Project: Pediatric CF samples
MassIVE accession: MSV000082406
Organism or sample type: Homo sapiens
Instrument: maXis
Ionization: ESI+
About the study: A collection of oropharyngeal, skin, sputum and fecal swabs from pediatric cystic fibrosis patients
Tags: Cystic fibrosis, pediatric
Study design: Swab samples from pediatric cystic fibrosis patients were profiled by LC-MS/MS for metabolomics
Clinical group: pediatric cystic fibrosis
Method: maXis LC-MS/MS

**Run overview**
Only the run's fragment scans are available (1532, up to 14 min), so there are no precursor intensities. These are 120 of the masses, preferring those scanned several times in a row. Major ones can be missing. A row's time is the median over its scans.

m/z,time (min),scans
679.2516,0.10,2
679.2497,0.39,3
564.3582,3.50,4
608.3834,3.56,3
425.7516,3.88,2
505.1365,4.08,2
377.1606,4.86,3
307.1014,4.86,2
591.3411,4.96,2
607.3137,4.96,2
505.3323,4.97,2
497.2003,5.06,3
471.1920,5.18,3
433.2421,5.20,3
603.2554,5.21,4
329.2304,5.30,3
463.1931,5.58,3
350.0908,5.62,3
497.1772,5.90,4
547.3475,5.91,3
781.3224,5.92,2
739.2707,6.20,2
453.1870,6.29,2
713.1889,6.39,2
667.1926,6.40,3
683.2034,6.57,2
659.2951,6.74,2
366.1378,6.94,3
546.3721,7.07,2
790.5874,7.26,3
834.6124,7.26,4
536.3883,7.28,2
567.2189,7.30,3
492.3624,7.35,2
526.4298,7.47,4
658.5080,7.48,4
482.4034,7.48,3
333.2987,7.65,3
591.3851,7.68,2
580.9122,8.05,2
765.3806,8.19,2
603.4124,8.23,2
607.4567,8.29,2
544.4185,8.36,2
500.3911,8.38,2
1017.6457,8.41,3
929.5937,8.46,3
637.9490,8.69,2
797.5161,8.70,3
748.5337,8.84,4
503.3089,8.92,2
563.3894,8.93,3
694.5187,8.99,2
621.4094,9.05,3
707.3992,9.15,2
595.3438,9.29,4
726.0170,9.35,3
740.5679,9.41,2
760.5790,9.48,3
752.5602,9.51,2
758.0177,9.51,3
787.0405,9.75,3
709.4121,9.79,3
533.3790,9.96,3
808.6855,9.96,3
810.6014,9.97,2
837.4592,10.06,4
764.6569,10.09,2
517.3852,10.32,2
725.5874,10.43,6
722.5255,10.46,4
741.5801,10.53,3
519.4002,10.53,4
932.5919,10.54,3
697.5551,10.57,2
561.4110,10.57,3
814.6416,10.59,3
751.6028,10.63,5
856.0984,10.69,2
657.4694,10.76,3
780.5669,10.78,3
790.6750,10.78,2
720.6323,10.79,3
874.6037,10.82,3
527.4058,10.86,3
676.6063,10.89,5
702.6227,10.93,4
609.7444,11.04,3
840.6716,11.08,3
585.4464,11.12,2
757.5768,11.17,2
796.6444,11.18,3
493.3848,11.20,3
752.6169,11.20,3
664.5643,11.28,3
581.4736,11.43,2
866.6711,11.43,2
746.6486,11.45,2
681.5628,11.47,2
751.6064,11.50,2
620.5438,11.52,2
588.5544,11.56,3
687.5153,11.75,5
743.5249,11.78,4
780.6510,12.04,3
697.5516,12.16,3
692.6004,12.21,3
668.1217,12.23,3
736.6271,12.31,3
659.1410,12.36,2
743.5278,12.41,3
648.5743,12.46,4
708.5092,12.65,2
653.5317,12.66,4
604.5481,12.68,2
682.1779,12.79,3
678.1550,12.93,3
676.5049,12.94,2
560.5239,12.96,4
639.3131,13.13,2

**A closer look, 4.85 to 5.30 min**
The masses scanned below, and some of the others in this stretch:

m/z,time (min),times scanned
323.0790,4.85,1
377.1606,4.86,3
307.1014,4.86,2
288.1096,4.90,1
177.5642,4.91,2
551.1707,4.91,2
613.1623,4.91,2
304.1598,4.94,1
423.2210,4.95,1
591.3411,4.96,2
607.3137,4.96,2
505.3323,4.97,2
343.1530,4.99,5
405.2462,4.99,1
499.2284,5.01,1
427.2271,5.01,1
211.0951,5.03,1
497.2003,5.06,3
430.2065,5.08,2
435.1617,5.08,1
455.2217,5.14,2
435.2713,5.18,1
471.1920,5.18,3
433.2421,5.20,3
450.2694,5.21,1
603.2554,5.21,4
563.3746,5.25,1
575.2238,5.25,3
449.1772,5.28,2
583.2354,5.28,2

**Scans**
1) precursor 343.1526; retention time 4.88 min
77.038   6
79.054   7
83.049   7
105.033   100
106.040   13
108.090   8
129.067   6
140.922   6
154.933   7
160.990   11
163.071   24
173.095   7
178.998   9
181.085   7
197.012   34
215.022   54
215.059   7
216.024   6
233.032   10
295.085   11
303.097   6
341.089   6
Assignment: Ion C20H23O5+, likely [M+H]+ of C20H22O5; structure open. Some main peaks are unassigned, so the spectrum may be mixed.

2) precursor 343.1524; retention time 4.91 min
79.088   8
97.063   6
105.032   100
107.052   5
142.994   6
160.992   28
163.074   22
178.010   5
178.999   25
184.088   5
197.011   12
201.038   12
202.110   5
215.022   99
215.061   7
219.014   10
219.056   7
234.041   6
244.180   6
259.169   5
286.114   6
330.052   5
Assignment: Tentative composition C20H23O5+. Some main peaks are unassigned, so the spectrum may be mixed.

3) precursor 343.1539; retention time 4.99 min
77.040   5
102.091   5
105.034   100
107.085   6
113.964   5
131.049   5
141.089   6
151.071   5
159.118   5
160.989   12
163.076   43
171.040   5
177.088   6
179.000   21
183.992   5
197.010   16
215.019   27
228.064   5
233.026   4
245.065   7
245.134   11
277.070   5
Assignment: Likely Di(propylene glycol) dibenzoate, CC(COCC(C)OC(=O)c1ccccc1)OC(=O)c1ccccc1 or a close isomer (C20H22O5, [M+H]+).

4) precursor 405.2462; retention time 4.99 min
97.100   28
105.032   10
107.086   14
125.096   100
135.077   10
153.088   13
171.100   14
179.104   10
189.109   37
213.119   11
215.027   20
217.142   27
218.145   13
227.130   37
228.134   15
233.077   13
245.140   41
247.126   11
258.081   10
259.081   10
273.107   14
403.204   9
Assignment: Tentative composition C20H37O8+.

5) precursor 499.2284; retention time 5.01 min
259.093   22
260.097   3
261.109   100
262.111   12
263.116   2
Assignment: The ion is C26H36NaO8+. Confidence 0.94.
Assigned peaks:
261.109 C13H18NaO4+
259.093 C13H16NaO4+

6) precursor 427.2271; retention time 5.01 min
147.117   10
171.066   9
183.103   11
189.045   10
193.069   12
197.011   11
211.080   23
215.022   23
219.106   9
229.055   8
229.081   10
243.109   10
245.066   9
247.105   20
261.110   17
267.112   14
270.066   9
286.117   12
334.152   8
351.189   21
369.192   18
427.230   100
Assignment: Tentative composition C20H36NaO8+. Another ion of the same compound would help confirm this.

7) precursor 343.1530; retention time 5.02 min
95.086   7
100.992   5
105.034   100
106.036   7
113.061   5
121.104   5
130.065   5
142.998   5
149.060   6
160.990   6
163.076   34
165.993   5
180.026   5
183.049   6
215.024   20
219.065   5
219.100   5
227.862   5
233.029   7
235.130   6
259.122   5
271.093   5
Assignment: Likely Di(propylene glycol) dibenzoate, CC(COCC(C)OC(=O)c1ccccc1)OC(=O)c1ccccc1 or a close isomer (C20H22O5, [M+H]+). Confidence 0.74. Likely class: Benzene and substituted derivatives.
Ranked candidates for C20H22O5 [M+H]+:
Di(propylene glycol) dibenzoate, CC(COCC(C)OC(=O)c1ccccc1)OC(=O)c1ccccc1: 43%
2-(2-benzoyloxypropoxy)propyl benzoate, CC(COC(=O)c1ccccc1)OCC(C)OC(=O)c1ccccc1: 8%
something else: 49%
Assigned peaks:
219.100 C13H15O3+
219.065 C12H11O4+
163.076 C10H11O2+
149.060 C9H9O2+
105.034 C7H5O+
95.086 C7H11+

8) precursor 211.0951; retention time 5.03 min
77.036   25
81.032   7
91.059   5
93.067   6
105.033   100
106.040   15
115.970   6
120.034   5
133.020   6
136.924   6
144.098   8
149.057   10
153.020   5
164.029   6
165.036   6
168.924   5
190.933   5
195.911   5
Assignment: Ion C11H15O4+, likely [M+H]+ of C11H14O4; structure open. This scan alone may not settle the call. Confidence 0.82.
Ranked candidates for C11H14O4 [M+H]+:
2-(2-Hydroxyethoxy)ethyl benzoate, O=C(OCCOCCO)c1ccccc1: 37%
dimethyl non-2-en-4-ynedioate, COC(=O)C=CC#CCCCC(=O)OC: 3%
something else: 60%
Assigned peaks:
105.033 C7H5O+

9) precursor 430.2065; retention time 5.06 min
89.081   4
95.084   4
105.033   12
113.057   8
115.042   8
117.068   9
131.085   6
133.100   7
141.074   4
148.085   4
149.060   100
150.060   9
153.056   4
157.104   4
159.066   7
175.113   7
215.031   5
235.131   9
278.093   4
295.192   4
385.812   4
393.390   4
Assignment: Ion C20H32NO9+, likely [M+NH4]+ of C20H28O9; structure open. Confidence 0.84. Likely class: Benzene and substituted derivatives. This scan alone may not settle the call.
Assigned peaks:
149.060 C9H9O2+
133.100 C10H13+
131.085 C10H11+
105.033 C7H5O+

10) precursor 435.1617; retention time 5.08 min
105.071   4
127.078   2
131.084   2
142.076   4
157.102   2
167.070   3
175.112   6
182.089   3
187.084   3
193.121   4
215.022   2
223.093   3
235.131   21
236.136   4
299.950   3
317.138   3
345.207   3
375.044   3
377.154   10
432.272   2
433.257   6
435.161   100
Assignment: Appears at about the same time as scan 9, and the two masses fit one molecule, C20H28O9, as [M+NH4]+ there and [M+Na]+ here. The ion is then C20H28NaO9+.
Assigned peaks:
435.161 C20H28NaO9+ (precursor)
377.154 C18H26NaO7+ (C2H2O2 lost)
317.138 C18H21O5+
235.131 C14H19O3+
223.093 C10H16NaO4+
193.121 C12H17O2+
175.112 C12H15O+
167.070 C9H11O3+
157.102 C12H13+
131.084 C10H11+

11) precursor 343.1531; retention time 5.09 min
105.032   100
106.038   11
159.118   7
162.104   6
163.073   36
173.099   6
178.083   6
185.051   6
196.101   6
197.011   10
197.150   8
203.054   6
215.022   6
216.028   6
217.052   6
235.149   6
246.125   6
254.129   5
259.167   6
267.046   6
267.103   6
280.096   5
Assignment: The ion is C20H23O5+.

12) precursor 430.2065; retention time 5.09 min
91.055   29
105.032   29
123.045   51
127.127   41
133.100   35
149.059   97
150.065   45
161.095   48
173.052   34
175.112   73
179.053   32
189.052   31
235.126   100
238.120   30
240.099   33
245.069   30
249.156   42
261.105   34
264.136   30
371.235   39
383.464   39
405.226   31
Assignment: Tentative composition C20H32NO9+. This scan alone may not settle the call.

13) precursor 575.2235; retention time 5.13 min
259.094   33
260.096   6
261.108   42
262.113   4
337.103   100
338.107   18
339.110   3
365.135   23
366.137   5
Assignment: Tentative composition C31H36NaO9+. Confidence 0.60.
Assigned peaks:
365.135 C20H22NaO5+
337.103 C18H18NaO5+
261.108 C13H18NaO4+
259.094 C13H16NaO4+

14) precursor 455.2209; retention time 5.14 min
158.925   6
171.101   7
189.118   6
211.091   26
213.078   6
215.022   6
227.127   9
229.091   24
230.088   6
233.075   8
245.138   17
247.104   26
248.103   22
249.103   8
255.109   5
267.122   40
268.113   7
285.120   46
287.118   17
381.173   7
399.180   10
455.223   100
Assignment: Tentative composition C21H36NaO9+. Another ion of the same compound would help confirm this.

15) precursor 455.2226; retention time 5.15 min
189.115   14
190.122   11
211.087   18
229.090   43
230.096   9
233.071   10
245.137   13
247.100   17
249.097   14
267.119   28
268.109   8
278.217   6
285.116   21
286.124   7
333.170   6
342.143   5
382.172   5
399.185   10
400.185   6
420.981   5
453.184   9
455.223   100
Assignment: Tentative composition C21H36NaO9+. Another ion of the same compound would help confirm this.

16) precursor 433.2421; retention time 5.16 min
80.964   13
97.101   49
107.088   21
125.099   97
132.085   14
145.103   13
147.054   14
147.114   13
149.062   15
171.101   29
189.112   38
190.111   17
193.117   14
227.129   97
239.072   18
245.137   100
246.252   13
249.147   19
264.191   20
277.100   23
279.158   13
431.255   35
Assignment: Tentative composition C21H37O9+.

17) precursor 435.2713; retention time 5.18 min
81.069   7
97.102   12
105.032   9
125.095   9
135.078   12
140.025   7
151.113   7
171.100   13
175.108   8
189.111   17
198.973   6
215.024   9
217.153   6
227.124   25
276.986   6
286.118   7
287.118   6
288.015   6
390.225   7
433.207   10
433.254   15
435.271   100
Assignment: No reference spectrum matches. No confident formula. Low-mass fragments fit 81.069 C6H9+.

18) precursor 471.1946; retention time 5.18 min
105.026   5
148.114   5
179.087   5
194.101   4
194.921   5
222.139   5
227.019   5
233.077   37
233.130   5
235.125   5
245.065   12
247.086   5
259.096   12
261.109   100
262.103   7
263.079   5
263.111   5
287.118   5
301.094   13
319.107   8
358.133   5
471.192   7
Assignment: Tentative composition C24H32NaO8+. This scan alone may not settle the call. Confidence 0.83.
Assigned peaks:
261.109 C13H18NaO4+
259.096 C15H15O4+
245.065 C10H13O7+
233.077 C11H14NaO4+
227.019 C9H7O7+

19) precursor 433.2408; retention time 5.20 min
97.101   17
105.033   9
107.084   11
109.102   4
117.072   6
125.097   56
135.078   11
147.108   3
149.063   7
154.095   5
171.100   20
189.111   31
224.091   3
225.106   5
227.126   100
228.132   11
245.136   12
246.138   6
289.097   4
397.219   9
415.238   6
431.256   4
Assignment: Tentative composition C21H37O9+.
Assigned peaks:
397.219 C21H33O7+ (2 H2O lost)
227.126 C12H19O4+
189.111 C9H17O4+
105.033 C7H5O+
97.101 C7H13+

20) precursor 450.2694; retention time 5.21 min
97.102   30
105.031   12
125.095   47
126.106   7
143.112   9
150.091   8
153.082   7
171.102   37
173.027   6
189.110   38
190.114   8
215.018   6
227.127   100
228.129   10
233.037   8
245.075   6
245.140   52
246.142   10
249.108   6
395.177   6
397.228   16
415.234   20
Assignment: Tentative composition C21H40NO9+. This scan alone may not settle the call. Confidence 0.85.
Assigned peaks:
245.140 C15H19NO2+•
227.127 C12H19O4+
215.018 C8H7O7+
150.091 C9H12NO+
125.095 C8H13O+

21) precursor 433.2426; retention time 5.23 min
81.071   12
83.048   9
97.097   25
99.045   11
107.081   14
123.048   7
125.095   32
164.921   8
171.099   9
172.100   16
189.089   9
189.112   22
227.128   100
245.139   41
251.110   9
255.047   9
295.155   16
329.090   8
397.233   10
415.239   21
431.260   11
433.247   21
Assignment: Tentative composition C21H37O9+.

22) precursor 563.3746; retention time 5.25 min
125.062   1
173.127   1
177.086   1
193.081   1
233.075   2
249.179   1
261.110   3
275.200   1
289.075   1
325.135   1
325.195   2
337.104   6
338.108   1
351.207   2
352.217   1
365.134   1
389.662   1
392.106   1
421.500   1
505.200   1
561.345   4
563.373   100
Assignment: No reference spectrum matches. No confident formula.

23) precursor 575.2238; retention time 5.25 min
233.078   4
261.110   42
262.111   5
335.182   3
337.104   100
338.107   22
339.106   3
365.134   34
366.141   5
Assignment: Tentative composition C31H36NaO9+. Confidence 0.60.
Assigned peaks:
365.134 C20H22NaO5+
337.104 C18H18NaO5+
261.110 C13H18NaO4+

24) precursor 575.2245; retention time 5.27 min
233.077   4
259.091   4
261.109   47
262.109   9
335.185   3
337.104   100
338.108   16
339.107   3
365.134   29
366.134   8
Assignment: Tentative composition C31H36NaO9+. Confidence 0.60.
Assigned peaks:
365.134 C20H22NaO5+
337.104 C18H18NaO5+
261.109 C13H18NaO4+

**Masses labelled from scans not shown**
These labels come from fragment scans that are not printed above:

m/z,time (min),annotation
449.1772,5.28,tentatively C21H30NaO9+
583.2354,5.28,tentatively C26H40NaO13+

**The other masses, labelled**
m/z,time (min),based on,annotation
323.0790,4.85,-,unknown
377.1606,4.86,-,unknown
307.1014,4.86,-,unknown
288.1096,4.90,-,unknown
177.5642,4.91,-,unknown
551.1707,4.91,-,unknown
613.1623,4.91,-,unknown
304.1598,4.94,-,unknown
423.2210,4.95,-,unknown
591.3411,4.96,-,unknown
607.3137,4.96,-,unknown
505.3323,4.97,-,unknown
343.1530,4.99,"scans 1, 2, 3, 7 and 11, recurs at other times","likely Di(propylene glycol) dibenzoate or an isomer, C20H22O5 [M+H]+, usually a lab contaminant (perhaps background, or a peak's tail)"
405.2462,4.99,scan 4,tentatively C20H37O8+
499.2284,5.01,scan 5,C26H36NaO8+
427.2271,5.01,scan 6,tentatively C20H36NaO8+
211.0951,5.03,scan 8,probably C11H14O4 [M+H]+
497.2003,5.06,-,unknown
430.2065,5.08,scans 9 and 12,probably C20H28O9 [M+NH4]+
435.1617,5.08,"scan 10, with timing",probably [M+Na]+ of the molecule that gives 430.2065 (C20H28O9)
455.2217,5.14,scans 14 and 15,tentatively C21H36NaO9+
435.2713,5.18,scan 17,unknown
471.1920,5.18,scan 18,tentatively C24H32NaO8+
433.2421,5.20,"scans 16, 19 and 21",tentatively C21H37O9+
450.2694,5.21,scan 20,tentatively C21H40NO9+
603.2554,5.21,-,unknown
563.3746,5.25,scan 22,unknown
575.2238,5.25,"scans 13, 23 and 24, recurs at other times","tentatively C31H36NaO9+ (perhaps background, or a peak's tail)"

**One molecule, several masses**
- At 5.08 min, 2 masses probably come from one molecule, C20H28O9: 430.2065 [M+NH4]+ and 435.1617 [M+Na]+.